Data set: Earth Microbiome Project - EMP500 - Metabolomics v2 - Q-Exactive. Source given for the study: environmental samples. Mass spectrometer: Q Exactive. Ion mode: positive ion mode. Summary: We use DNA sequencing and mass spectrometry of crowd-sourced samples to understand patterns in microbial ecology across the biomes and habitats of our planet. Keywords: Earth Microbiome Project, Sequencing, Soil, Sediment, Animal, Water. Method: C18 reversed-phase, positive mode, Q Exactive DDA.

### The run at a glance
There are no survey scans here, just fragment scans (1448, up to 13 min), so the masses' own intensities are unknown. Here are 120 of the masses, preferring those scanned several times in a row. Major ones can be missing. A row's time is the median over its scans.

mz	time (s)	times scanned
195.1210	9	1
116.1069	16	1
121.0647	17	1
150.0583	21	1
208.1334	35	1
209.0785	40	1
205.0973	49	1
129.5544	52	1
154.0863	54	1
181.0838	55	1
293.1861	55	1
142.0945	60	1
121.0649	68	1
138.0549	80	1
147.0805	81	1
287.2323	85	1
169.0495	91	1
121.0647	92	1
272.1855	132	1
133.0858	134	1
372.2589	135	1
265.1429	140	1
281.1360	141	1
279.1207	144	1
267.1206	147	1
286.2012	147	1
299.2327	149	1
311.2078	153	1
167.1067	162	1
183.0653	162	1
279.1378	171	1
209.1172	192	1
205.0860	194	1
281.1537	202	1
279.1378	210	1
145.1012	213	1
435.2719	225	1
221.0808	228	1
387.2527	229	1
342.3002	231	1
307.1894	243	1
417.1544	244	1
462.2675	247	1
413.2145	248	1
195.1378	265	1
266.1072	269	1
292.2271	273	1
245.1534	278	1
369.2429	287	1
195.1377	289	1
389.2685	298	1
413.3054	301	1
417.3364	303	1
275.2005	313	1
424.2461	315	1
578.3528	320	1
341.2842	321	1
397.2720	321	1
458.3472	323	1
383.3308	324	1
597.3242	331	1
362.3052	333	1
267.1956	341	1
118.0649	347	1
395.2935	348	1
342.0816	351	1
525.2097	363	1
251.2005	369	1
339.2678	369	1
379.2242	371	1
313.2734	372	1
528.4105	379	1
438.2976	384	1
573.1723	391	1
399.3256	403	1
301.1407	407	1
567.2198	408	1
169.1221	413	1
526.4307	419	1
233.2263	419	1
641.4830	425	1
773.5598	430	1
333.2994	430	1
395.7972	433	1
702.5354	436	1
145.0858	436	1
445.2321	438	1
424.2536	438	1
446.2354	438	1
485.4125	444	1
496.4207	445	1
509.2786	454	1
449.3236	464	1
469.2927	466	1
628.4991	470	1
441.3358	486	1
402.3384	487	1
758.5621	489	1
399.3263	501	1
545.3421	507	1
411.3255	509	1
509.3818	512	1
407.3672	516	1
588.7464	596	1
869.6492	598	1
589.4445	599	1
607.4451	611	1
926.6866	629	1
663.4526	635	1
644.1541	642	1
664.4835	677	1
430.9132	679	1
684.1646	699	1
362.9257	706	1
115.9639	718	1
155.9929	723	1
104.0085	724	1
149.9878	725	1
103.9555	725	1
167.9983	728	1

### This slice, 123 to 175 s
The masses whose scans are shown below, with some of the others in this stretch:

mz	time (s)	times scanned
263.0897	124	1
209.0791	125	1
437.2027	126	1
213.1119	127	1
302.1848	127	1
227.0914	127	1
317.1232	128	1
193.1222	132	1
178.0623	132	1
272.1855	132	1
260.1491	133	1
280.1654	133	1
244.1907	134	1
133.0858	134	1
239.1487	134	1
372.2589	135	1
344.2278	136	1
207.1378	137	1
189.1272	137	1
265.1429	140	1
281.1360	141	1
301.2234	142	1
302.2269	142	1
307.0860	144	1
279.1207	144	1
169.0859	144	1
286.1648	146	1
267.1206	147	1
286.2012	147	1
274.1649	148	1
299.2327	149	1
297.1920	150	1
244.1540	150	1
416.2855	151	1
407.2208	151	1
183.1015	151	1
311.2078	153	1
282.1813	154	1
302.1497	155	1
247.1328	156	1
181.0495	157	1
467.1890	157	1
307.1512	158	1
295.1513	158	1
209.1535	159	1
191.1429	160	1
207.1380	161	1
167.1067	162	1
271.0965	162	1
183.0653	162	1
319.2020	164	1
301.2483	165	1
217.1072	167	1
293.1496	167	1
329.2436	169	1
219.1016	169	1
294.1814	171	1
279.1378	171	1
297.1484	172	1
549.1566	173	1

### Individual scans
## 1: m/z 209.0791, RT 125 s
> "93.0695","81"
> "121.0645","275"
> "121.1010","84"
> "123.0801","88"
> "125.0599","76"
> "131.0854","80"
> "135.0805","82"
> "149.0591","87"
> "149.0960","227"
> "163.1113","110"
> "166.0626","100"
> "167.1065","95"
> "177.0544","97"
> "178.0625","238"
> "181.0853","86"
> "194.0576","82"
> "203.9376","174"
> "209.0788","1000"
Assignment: Neutral losses: C2H4O2 to 149.0591. Low-mass fragments fit 149.0960 C10H13O+, 135.0805 C9H11O+, 131.0854 C10H11+, 125.0599 C7H9O2+, 123.0801 C8H11O+, 121.1010 C9H13+, 121.0645 C8H9O+, 93.0695 C7H9+.

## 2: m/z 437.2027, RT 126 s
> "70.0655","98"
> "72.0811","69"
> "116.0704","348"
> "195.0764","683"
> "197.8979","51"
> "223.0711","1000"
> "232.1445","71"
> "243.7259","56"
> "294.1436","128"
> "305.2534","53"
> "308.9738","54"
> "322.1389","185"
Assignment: Best ion formula, uncertain: C20H29N4O7+.
Peak assignments: 70.0655 = C4H8N+ | 72.0811 = C4H10N+ | 116.0704 = C5H10NO2+ | 195.0764 = C9H11N2O3+ | 223.0711 = C10H11N2O4+ | 232.1445 = C13H18N3O+ | 322.1389 = C15H20N3O5+

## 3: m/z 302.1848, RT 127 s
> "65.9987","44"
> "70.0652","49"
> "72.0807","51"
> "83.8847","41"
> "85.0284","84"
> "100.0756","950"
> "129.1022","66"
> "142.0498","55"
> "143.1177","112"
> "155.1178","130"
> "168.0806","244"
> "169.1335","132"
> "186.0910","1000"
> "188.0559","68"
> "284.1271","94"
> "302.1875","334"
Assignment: Likely formula C17H23N3O2 ([M+H]+, ion C17H24N3O2+).
Peak assignments: 70.0652 = C4H8N+ | 72.0807 = C4H10N+ | 85.0284 = C4H5O2+ | 100.0756 = C5H10NO+ | 129.1022 = C6H13N2O+ | 143.1177 = C7H15N2O+ | 155.1178 = C8H15N2O+ | 168.0806 = C12H10N+ | 169.1335 = C9H17N2O+ | 186.0910 = C12H12NO+ | 302.1875 = precursor

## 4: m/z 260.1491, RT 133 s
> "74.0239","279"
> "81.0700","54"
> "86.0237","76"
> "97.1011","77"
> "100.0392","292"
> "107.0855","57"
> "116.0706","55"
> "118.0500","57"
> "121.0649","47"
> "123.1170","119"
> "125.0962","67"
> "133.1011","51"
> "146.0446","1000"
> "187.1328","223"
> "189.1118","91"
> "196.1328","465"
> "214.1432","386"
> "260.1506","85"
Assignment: Likely formula C12H21NO5 ([M+H]+, ion C12H22NO5+). Class: Carboxylic acids and derivatives.
Peak assignments: 74.0239 = C2H4NO2+ | 81.0700 = C6H9+ | 86.0237 = C3H4NO2+ | 97.1011 = C7H13+ | 100.0392 = C4H6NO2+ | 107.0855 = C8H11+ | 116.0706 = C5H10NO2+ | 118.0500 = C4H8NO3+ | 121.0649 = C8H9O+ | 123.1170 = C9H15+ | 125.0962 = C8H13O+ | 133.1011 = C10H13+ | 146.0446 = C5H8NO4+ | 187.1328 = C10H19O3+ (loss of C2H3NO2) | 189.1118 = C9H17O4+ (loss of C3H5NO) | 196.1328 = C11H18NO2+ (loss of CH2O2 + H2O) | 214.1432 = C11H20NO3+ (loss of CH2O2) | 260.1506 = precursor

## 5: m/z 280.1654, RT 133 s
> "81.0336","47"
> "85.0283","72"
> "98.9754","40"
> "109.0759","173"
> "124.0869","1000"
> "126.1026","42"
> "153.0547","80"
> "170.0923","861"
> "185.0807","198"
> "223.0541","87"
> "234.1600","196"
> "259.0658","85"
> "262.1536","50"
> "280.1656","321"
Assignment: Likely formula C14H21N3O3 ([M+H]+, ion C14H22N3O3+). Class: Carboxylic acids and derivatives.
Peak assignments: 81.0336 = C5H5O+ | 85.0283 = C4H5O2+ | 109.0759 = C6H9N2+ | 124.0869 = C6H10N3+ | 126.1026 = C6H12N3+ | 153.0547 = C8H9O3+ | 170.0923 = C7H12N3O2+ | 234.1600 = C13H20N3O+ (loss of CH2O2) | 280.1656 = precursor
Chance of each structure for C14H21N3O3 [M+H]+: CC(c1cnc[nH]1)C(NC(=O)C1CCCCC1)C(=O)O: 24% | not listed: 76%

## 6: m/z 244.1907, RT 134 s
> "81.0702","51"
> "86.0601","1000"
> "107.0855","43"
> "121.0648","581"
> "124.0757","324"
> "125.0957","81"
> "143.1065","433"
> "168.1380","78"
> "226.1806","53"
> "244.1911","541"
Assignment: Likely formula C13H25NO3 ([M+H]+, ion C13H26NO3+).
Peak assignments: 81.0702 = C6H9+ | 86.0601 = C4H8NO+ | 107.0855 = C8H11+ | 121.0648 = C8H9O+ | 124.0757 = C7H10NO+ | 125.0957 = C8H13O+ | 143.1065 = C8H15O2+ | 168.1380 = C10H18NO+ (loss of C3H8O2) | 226.1806 = C13H24NO2+ (loss of H2O) | 244.1911 = precursor

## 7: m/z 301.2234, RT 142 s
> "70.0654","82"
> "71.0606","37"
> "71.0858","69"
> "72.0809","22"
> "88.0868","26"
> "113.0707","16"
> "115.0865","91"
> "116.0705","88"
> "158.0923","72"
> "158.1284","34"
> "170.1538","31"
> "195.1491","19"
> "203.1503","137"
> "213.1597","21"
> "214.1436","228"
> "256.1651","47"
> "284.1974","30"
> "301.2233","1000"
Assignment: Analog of Arg-C6:0 (CCCCCC(=O)NC(CCCN=C(N)N)C(=O)O); mass difference +28.0313, +C2H4. So [M+H]+ of C14H28N4O3. The scaffold is a hypothesis.
Peak assignments: 70.0654 = C4H8N+ | 71.0858 = C5H11+ | 72.0809 = C4H10N+ | 88.0868 = C3H10N3+ | 113.0707 = C5H9N2O+ | 115.0865 = C5H11N2O+ | 116.0705 = C5H10NO2+ | 158.0923 = C6H12N3O2+ | 158.1284 = C7H16N3O+ | 170.1538 = C10H20NO+ | 195.1491 = C11H19N2O+ | 203.1503 = C8H19N4O2+ (loss of C6H10O) | 213.1597 = C11H21N2O2+ (loss of C3H8N2O) | 214.1436 = C11H20NO3+ (loss of C3H9N3) | 256.1651 = C12H22N3O3+ (loss of C2H7N) | 284.1974 = C14H26N3O3+ (loss of NH3) | 301.2233 = precursor

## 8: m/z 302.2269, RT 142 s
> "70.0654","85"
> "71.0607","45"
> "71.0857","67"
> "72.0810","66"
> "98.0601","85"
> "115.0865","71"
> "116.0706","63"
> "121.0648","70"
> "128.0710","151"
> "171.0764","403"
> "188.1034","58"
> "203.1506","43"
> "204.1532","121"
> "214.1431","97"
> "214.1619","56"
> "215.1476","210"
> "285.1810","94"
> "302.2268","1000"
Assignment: Likely formula C14H28N4O3 ([M+H]+, ion C14H29N4O3+). Class: Carboxylic acids and derivatives. What was isolated is the M+1 isotope of that ion.

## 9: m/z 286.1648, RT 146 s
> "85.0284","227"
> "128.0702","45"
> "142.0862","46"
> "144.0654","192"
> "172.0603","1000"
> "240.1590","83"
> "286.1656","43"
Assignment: Likely formula C14H23NO5 ([M+H]+, ion C14H24NO5+). Class: Carboxylic acids and derivatives.
Peak assignments: 85.0284 = C4H5O2+ | 128.0702 = C6H10NO2+ | 142.0862 = C7H12NO2+ | 144.0654 = C6H10NO3+ | 172.0603 = C7H10NO4+ | 240.1590 = C13H22NO3+ (loss of CH2O2) | 286.1656 = precursor

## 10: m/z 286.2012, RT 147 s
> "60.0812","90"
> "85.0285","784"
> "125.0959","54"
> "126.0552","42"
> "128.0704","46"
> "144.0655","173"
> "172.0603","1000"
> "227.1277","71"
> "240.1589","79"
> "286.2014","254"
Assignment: Fragments are those of a acylcarnitine. Mass fits CAR 8:1, C15H27NO4, as [M+H]+.
Peak assignments: 60.0812 = C3H10N+ | 85.0285 = C4H5O2+ | 125.0959 = C8H13O+ | 126.0552 = C6H8NO2+ | 128.0704 = C6H10NO2+ | 144.0655 = C6H10NO3+ | 172.0603 = C7H10NO4+ | 227.1277 = C12H19O4+ (loss of C3H9N) | 240.1589 = C13H22NO3+ (loss of C2H6O) | 286.2014 = precursor

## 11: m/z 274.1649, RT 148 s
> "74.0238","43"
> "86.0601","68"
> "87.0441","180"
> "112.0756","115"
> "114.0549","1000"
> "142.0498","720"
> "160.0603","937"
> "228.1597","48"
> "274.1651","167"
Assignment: Likely formula C13H23NO5 ([M+H]+, ion C13H24NO5+). Class: Carboxylic acids and derivatives.
Peak assignments: 74.0238 = C2H4NO2+ | 86.0601 = C4H8NO+ | 87.0441 = C4H7O2+ | 112.0756 = C6H10NO+ | 114.0549 = C5H8NO2+ | 142.0498 = C6H8NO3+ | 160.0603 = C6H10NO4+ | 228.1597 = C12H22NO3+ (loss of CH2O2) | 274.1651 = precursor
Chance of each structure for C13H23NO5 [M+H]+: CCCCCC(=O)CC(NCCCC(=O)O)C(=O)O (in silico): 21% | not listed: 79%

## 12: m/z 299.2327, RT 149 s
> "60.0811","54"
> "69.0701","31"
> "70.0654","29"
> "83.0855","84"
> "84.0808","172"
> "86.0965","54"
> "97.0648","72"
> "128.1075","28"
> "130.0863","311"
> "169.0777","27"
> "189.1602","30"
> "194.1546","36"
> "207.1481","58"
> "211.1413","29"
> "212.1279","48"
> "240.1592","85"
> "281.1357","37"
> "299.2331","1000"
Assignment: Best ion formula, uncertain: C16H31N2O3+. Class: Carboxylic acids and derivatives.
Peak assignments: 60.0811 = C3H10N+ | 69.0701 = C5H9+ | 70.0654 = C4H8N+ | 83.0855 = C6H11+ | 84.0808 = C5H10N+ | 86.0965 = C5H12N+ | 97.0648 = C6H9O+ | 128.1075 = C7H14NO+ | 130.0863 = C6H12NO2+ | 189.1602 = C9H21N2O2+ | 194.1546 = C12H20NO+ | 212.1279 = C11H18NO3+ (loss of C5H13N) | 240.1592 = C13H22NO3+ (loss of C3H9N) | 299.2331 = precursor

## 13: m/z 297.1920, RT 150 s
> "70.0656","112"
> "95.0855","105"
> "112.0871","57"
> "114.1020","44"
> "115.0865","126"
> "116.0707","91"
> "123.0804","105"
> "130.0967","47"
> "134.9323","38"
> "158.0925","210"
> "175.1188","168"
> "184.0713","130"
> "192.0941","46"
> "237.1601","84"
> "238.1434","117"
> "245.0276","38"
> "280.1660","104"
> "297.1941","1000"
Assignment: Neutral losses: NH3 to 280.1660. Low-mass fragments fit 158.0925 C6H12N3O2+, 123.0804 C8H11O+, 116.0707 C5H10NO2+, 115.0865 C5H11N2O+, 114.1020 C5H12N3+, 112.0871 C5H10N3+, 95.0855 C7H11+, 70.0656 C4H8N+.

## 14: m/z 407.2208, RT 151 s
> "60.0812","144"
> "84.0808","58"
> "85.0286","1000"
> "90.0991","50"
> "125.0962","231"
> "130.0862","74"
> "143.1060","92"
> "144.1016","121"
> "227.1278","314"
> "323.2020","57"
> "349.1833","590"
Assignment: Likely formula C18H34N2O6S ([M+H]+, ion C18H35N2O6S+).
Peak assignments: 60.0812 = C3H10N+ | 84.0808 = C5H10N+ | 85.0286 = C4H5O2+ | 125.0962 = C8H13O+ | 130.0862 = C6H12NO2+ | 143.1060 = C8H15O2+ | 144.1016 = C7H14NO2+ | 227.1278 = C12H19O4+
Chance of each structure for C18H34N2O6S [M+H]+: CCCCCC(CC(=O)OC(CC(=O)[O-])C[N+](C)(C)C)SCC(N)C(=O)O (in silico): 19% | not listed: 81%

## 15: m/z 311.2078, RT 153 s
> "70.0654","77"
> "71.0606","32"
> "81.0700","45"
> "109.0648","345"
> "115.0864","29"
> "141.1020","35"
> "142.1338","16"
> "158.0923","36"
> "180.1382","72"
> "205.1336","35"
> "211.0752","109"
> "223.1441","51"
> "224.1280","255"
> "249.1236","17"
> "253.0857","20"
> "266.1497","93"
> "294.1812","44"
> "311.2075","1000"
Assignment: Best ion formula, uncertain: C15H27N4O3+.
Peak assignments: 70.0654 = C4H8N+ | 71.0606 = C3H7N2+ | 81.0700 = C6H9+ | 109.0648 = C7H9O+ | 115.0864 = C5H11N2O+ | 141.1020 = C7H13N2O+ | 142.1338 = C7H16N3+ | 158.0923 = C6H12N3O2+ | 180.1382 = C11H18NO+ | 205.1336 = C12H17N2O+ | 223.1441 = C12H19N2O2+ (loss of C3H8N2O) | 224.1280 = C12H18NO3+ (loss of C3H9N3) | 266.1497 = C13H20N3O3+ (loss of C2H7N) | 294.1812 = C15H24N3O3+ (loss of NH3) | 311.2075 = precursor

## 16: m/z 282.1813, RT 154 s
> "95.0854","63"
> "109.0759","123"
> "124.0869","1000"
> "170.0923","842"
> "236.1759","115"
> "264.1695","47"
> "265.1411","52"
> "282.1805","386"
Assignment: Likely formula C14H23N3O3 ([M+H]+, ion C14H24N3O3+). Class: Carboxylic acids and derivatives.
Peak assignments: 95.0854 = C7H11+ | 109.0759 = C6H9N2+ | 124.0869 = C6H10N3+ | 170.0923 = C7H12N3O2+ | 236.1759 = C13H22N3O+ (loss of CH2O2) | 264.1695 = C14H22N3O2+ (loss of H2O) | 282.1805 = precursor
Chance of each structure for C14H23N3O3 [M+H]+: CCCCCCC(=O)NC(Cc1cncn1C)C(=O)O (in silico): 15% | CCCCCCC(=O)NC(Cc1cn(C)cn1)C(=O)O (in silico): 7% | not listed: 78%

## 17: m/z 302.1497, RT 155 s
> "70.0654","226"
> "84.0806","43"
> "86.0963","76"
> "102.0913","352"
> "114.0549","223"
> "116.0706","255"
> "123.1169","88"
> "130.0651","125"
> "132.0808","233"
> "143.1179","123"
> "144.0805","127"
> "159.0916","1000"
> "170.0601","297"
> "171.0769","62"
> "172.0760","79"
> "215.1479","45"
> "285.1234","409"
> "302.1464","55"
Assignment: [M+H]+ of C16H19N3O3; probably trp-pro, NC(Cc1c[nH]c2ccccc12)C(=O)N1CCCC1C(=O)O or a near isomer. Class: Carboxylic acids and derivatives.
Peak assignments: 70.0654 = C4H8N+ | 84.0806 = C5H10N+ | 86.0963 = C5H12N+ | 102.0913 = C5H12NO+ | 114.0549 = C5H8NO2+ | 116.0706 = C5H10NO2+ | 123.1169 = C9H15+ | 130.0651 = C9H8N+ | 132.0808 = C9H10N+ | 143.1179 = C7H15N2O+ | 144.0805 = C10H10N+ | 159.0916 = C10H11N2+ | 170.0601 = C11H8NO+ | 171.0769 = C7H11N2O3+ | 172.0760 = C11H10NO+ | 285.1234 = C16H17N2O3+ (loss of NH3) | 302.1464 = precursor

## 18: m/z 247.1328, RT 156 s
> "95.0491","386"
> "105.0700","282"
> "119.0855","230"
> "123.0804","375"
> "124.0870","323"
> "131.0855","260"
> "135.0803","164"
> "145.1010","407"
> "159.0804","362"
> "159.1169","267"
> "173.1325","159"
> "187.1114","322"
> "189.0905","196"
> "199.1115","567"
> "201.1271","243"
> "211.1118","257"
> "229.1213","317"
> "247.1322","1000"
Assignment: Composition C15H19O3+; not identified further.
Peak assignments: 95.0491 = C6H7O+ | 105.0700 = C8H9+ | 119.0855 = C9H11+ | 123.0804 = C8H11O+ | 131.0855 = C10H11+ | 135.0803 = C9H11O+ | 145.1010 = C11H13+ | 159.0804 = C11H11O+ (loss of C4H8O2) | 159.1169 = C12H15+ (loss of C3H4O3) | 173.1325 = C13H17+ (loss of C2H2O3) | 187.1114 = C13H15O+ (loss of C2H4O2) | 189.0905 = C12H13O2+ (loss of C3H6O) | 199.1115 = C14H15O+ (loss of CH4O2) | 201.1271 = C14H17O+ (loss of CH2O2) | 211.1118 = C15H15O+ (loss of 2 H2O) | 229.1213 = C15H17O2+ (loss of H2O) | 247.1322 = precursor

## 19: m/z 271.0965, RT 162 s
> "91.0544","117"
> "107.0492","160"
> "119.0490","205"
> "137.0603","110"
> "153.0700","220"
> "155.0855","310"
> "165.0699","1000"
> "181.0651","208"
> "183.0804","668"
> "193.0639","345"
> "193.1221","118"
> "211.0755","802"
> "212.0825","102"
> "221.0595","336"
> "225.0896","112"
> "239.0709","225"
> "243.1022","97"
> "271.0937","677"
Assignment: Likely formula C16H14O4 ([M+H]+, ion C16H15O4+). Class: Stilbenes.
Peak assignments: 91.0544 = C7H7+ | 107.0492 = C7H7O+ | 119.0490 = C8H7O+ | 137.0603 = C8H9O2+ | 153.0700 = C12H9+ | 155.0855 = C12H11+ | 165.0699 = C13H9+ | 181.0651 = C13H9O+ (loss of C3H6O3) | 183.0804 = C13H11O+ (loss of C3H4O3) | 193.0639 = C14H9O+ (loss of C2H6O3) | 211.0755 = C14H11O2+ (loss of C2H4O2) | 212.0825 = C14H12O2+• | 221.0595 = C15H9O2+ | 239.0709 = C15H11O3+ (loss of CH4O) | 243.1022 = C15H15O3+ (loss of CO) | 271.0937 = precursor
Chance of each structure for C16H14O4 [M+H]+: COc1cc(C=Cc2ccc(O)c(C=O)c2)ccc1O: 12% | COc1cc(C=Cc2ccc(O)cc2)cc(C=O)c1O (in silico): 5% | not listed: 83%

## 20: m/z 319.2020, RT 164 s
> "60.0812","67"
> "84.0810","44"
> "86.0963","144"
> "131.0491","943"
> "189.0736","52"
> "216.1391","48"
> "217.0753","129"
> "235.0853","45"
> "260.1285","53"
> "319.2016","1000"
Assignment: Formula candidates: C18H27N2O3+ 0.59. Top candidate: [M+H]+ of C18H26N2O3. Under C18H27N2O3+: assigned product ions: 260.1285 C15H18NO3+, 216.1391 C14H18NO+, 131.0491 C9H7O+, 86.0963 C5H12N+, 84.0810 C5H10N+, 60.0812 C3H10N+.

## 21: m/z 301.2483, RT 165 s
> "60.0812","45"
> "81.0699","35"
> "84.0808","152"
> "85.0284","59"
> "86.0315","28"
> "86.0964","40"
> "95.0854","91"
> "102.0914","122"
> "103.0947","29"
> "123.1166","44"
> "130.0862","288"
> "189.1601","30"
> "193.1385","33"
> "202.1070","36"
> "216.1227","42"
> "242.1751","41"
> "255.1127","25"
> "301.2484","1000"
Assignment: Likely formula C16H32N2O3 ([M+H]+, ion C16H33N2O3+). Class: Carboxylic acids and derivatives.
Peak assignments: 60.0812 = C3H10N+ | 81.0699 = C6H9+ | 84.0808 = C5H10N+ | 85.0284 = C4H5O2+ | 86.0964 = C5H12N+ | 95.0854 = C7H11+ | 102.0914 = C5H12NO+ | 123.1166 = C9H15+ | 130.0862 = C6H12NO2+ | 189.1601 = C9H21N2O2+ | 242.1751 = C13H24NO3+ (loss of C3H9N) | 301.2484 = precursor
Chance of each structure for C16H32N2O3 [M+H]+: Lys-C10:0, CCCCCCCCCC(=O)NC(CCCCN)C(=O)O: 10% | C10:0 N-Acyl Lysine, CCCCCCCCCC(=O)NCCCCC(N)C(=O)O: 4% | not listed: 86%

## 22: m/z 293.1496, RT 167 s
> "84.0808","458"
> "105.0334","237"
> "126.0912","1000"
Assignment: Likely formula C15H20N2O4 ([M+H]+, ion C15H21N2O4+). Class: Benzene and substituted derivatives.
Peak assignments: 84.0808 = C5H10N+ | 105.0334 = C7H5O+ | 126.0912 = C7H12NO+
Chance of each structure for C15H20N2O4 [M+H]+: 2-acetamido-6-benzamidohexanoic acid, CC(=O)NC(CCCCNC(=O)c1ccccc1)C(=O)O: 25% | 6-acetamido-2-benzamidohexanoic acid, CC(=O)NCCCCC(NC(=O)c1ccccc1)C(=O)O (in silico): 12% | not listed: 63%

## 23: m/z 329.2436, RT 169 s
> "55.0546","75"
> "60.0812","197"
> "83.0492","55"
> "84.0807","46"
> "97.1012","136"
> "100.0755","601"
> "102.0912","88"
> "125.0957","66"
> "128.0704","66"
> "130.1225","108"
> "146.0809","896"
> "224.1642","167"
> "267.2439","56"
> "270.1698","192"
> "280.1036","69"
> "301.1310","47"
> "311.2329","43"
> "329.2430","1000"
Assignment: Composition C17H33N2O4+; not identified further.
Peak assignments: 55.0546 = C4H7+ | 60.0812 = C3H10N+ | 83.0492 = C5H7O+ | 84.0807 = C5H10N+ | 97.1012 = C7H13+ | 100.0755 = C5H10NO+ | 102.0912 = C5H12NO+ | 125.0957 = C8H13O+ | 128.0704 = C6H10NO2+ | 130.1225 = C7H16NO+ | 146.0809 = C6H12NO3+ | 224.1642 = C13H22NO2+ | 267.2439 = C16H31N2O+ (loss of CH2O3) | 270.1698 = C14H24NO4+ (loss of C3H9N) | 311.2329 = C17H31N2O3+ (loss of H2O) | 329.2430 = precursor

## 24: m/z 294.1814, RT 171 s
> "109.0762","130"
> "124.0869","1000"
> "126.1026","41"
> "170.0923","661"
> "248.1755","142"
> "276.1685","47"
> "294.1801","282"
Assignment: Likely formula C15H23N3O3 ([M+H]+, ion C15H24N3O3+). Class: Carboxylic acids and derivatives.
Peak assignments: 109.0762 = C6H9N2+ | 124.0869 = C6H10N3+ | 126.1026 = C6H12N3+ | 170.0923 = C7H12N3O2+ | 248.1755 = C14H22N3O+ (loss of CH2O2) | 294.1801 = precursor

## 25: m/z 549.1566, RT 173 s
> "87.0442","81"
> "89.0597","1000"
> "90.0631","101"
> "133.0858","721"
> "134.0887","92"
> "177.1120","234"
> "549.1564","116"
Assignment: Likely formula C24H30O13 ([M+Na]+, ion C24H30NaO13+). Class: Tannins.
Peak assignments: 87.0442 = C4H7O2+ | 89.0597 = C4H9O2+ | 133.0858 = C6H13O3+ | 177.1120 = C8H17O4+ | 549.1564 = precursor
Chance of each structure for C24H30O13 [M+Na]+: COc1cc(C(=O)OCC2OC(Oc3c(OC)cc(CO)cc3OC)C(O)C(O)C2O)cc(OC)c1O (in silico): 17% | COc1cc(C(=O)OCC2OC(Oc3cc(OC)c(OC)c(OC)c3)C(O)C(O)C2O)cc(OC)c1O: 5% | not listed: 78%

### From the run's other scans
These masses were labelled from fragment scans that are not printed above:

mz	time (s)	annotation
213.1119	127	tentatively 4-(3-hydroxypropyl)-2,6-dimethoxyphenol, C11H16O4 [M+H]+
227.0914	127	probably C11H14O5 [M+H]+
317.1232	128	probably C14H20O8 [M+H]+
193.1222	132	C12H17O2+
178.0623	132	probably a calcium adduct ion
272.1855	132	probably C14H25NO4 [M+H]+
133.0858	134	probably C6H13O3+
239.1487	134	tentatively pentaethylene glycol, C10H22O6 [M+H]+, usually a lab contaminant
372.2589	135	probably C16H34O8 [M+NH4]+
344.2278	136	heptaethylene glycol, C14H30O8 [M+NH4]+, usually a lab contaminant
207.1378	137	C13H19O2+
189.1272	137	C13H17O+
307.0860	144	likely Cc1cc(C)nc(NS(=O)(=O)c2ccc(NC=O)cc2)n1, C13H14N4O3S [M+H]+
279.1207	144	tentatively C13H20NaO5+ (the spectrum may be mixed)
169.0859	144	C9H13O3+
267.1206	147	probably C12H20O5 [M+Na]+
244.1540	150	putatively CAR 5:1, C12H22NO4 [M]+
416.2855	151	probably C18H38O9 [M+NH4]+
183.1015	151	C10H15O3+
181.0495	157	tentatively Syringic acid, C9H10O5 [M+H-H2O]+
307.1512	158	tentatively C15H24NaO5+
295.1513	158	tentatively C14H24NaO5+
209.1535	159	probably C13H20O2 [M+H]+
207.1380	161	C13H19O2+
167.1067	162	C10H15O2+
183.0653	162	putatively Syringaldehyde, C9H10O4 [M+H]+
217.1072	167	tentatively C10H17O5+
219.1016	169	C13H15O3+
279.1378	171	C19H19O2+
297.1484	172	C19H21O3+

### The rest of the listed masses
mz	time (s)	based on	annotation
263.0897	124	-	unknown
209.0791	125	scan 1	unknown
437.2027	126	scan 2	tentatively C20H29N4O7+
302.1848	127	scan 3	probably C17H23N3O2 [M+H]+
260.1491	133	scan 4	probably C12H21NO5 [M+H]+
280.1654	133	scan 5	probably C14H21N3O3 [M+H]+
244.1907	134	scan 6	probably C13H25NO3 [M+H]+
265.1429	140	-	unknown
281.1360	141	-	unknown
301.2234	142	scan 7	probably C14H28N4O3 [M+H]+
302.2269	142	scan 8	perhaps an isotope peak of C14H29N4O3+
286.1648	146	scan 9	probably C14H23NO5 [M+H]+
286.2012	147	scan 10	CAR 8:1, C15H27NO4 [M+H]+
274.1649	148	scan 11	probably C13H23NO5 [M+H]+
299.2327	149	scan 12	tentatively C16H31N2O3+
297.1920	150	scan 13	unknown
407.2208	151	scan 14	probably C18H34N2O6S [M+H]+
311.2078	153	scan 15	tentatively C15H27N4O3+
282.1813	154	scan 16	probably C14H23N3O3 [M+H]+
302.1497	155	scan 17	likely trp-pro or an isomer, C16H19N3O3 [M+H]+
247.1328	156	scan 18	C15H19O3+
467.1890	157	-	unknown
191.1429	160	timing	probably [M+H-H2O]+ of the molecule that gives 209.1535 (C13H20O2)
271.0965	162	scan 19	probably C16H14O4 [M+H]+
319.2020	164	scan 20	unknown
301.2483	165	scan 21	probably C16H32N2O3 [M+H]+
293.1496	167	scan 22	probably C15H20N2O4 [M+H]+
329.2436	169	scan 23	C17H33N2O4+
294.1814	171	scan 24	probably C15H23N3O3 [M+H]+
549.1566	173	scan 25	probably C24H30O13 [M+Na]+

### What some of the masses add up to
- At 159 s, 2 masses probably come from one molecule, C13H20O2: 209.1535 [M+H]+ and 191.1429 [M+H-H2O]+.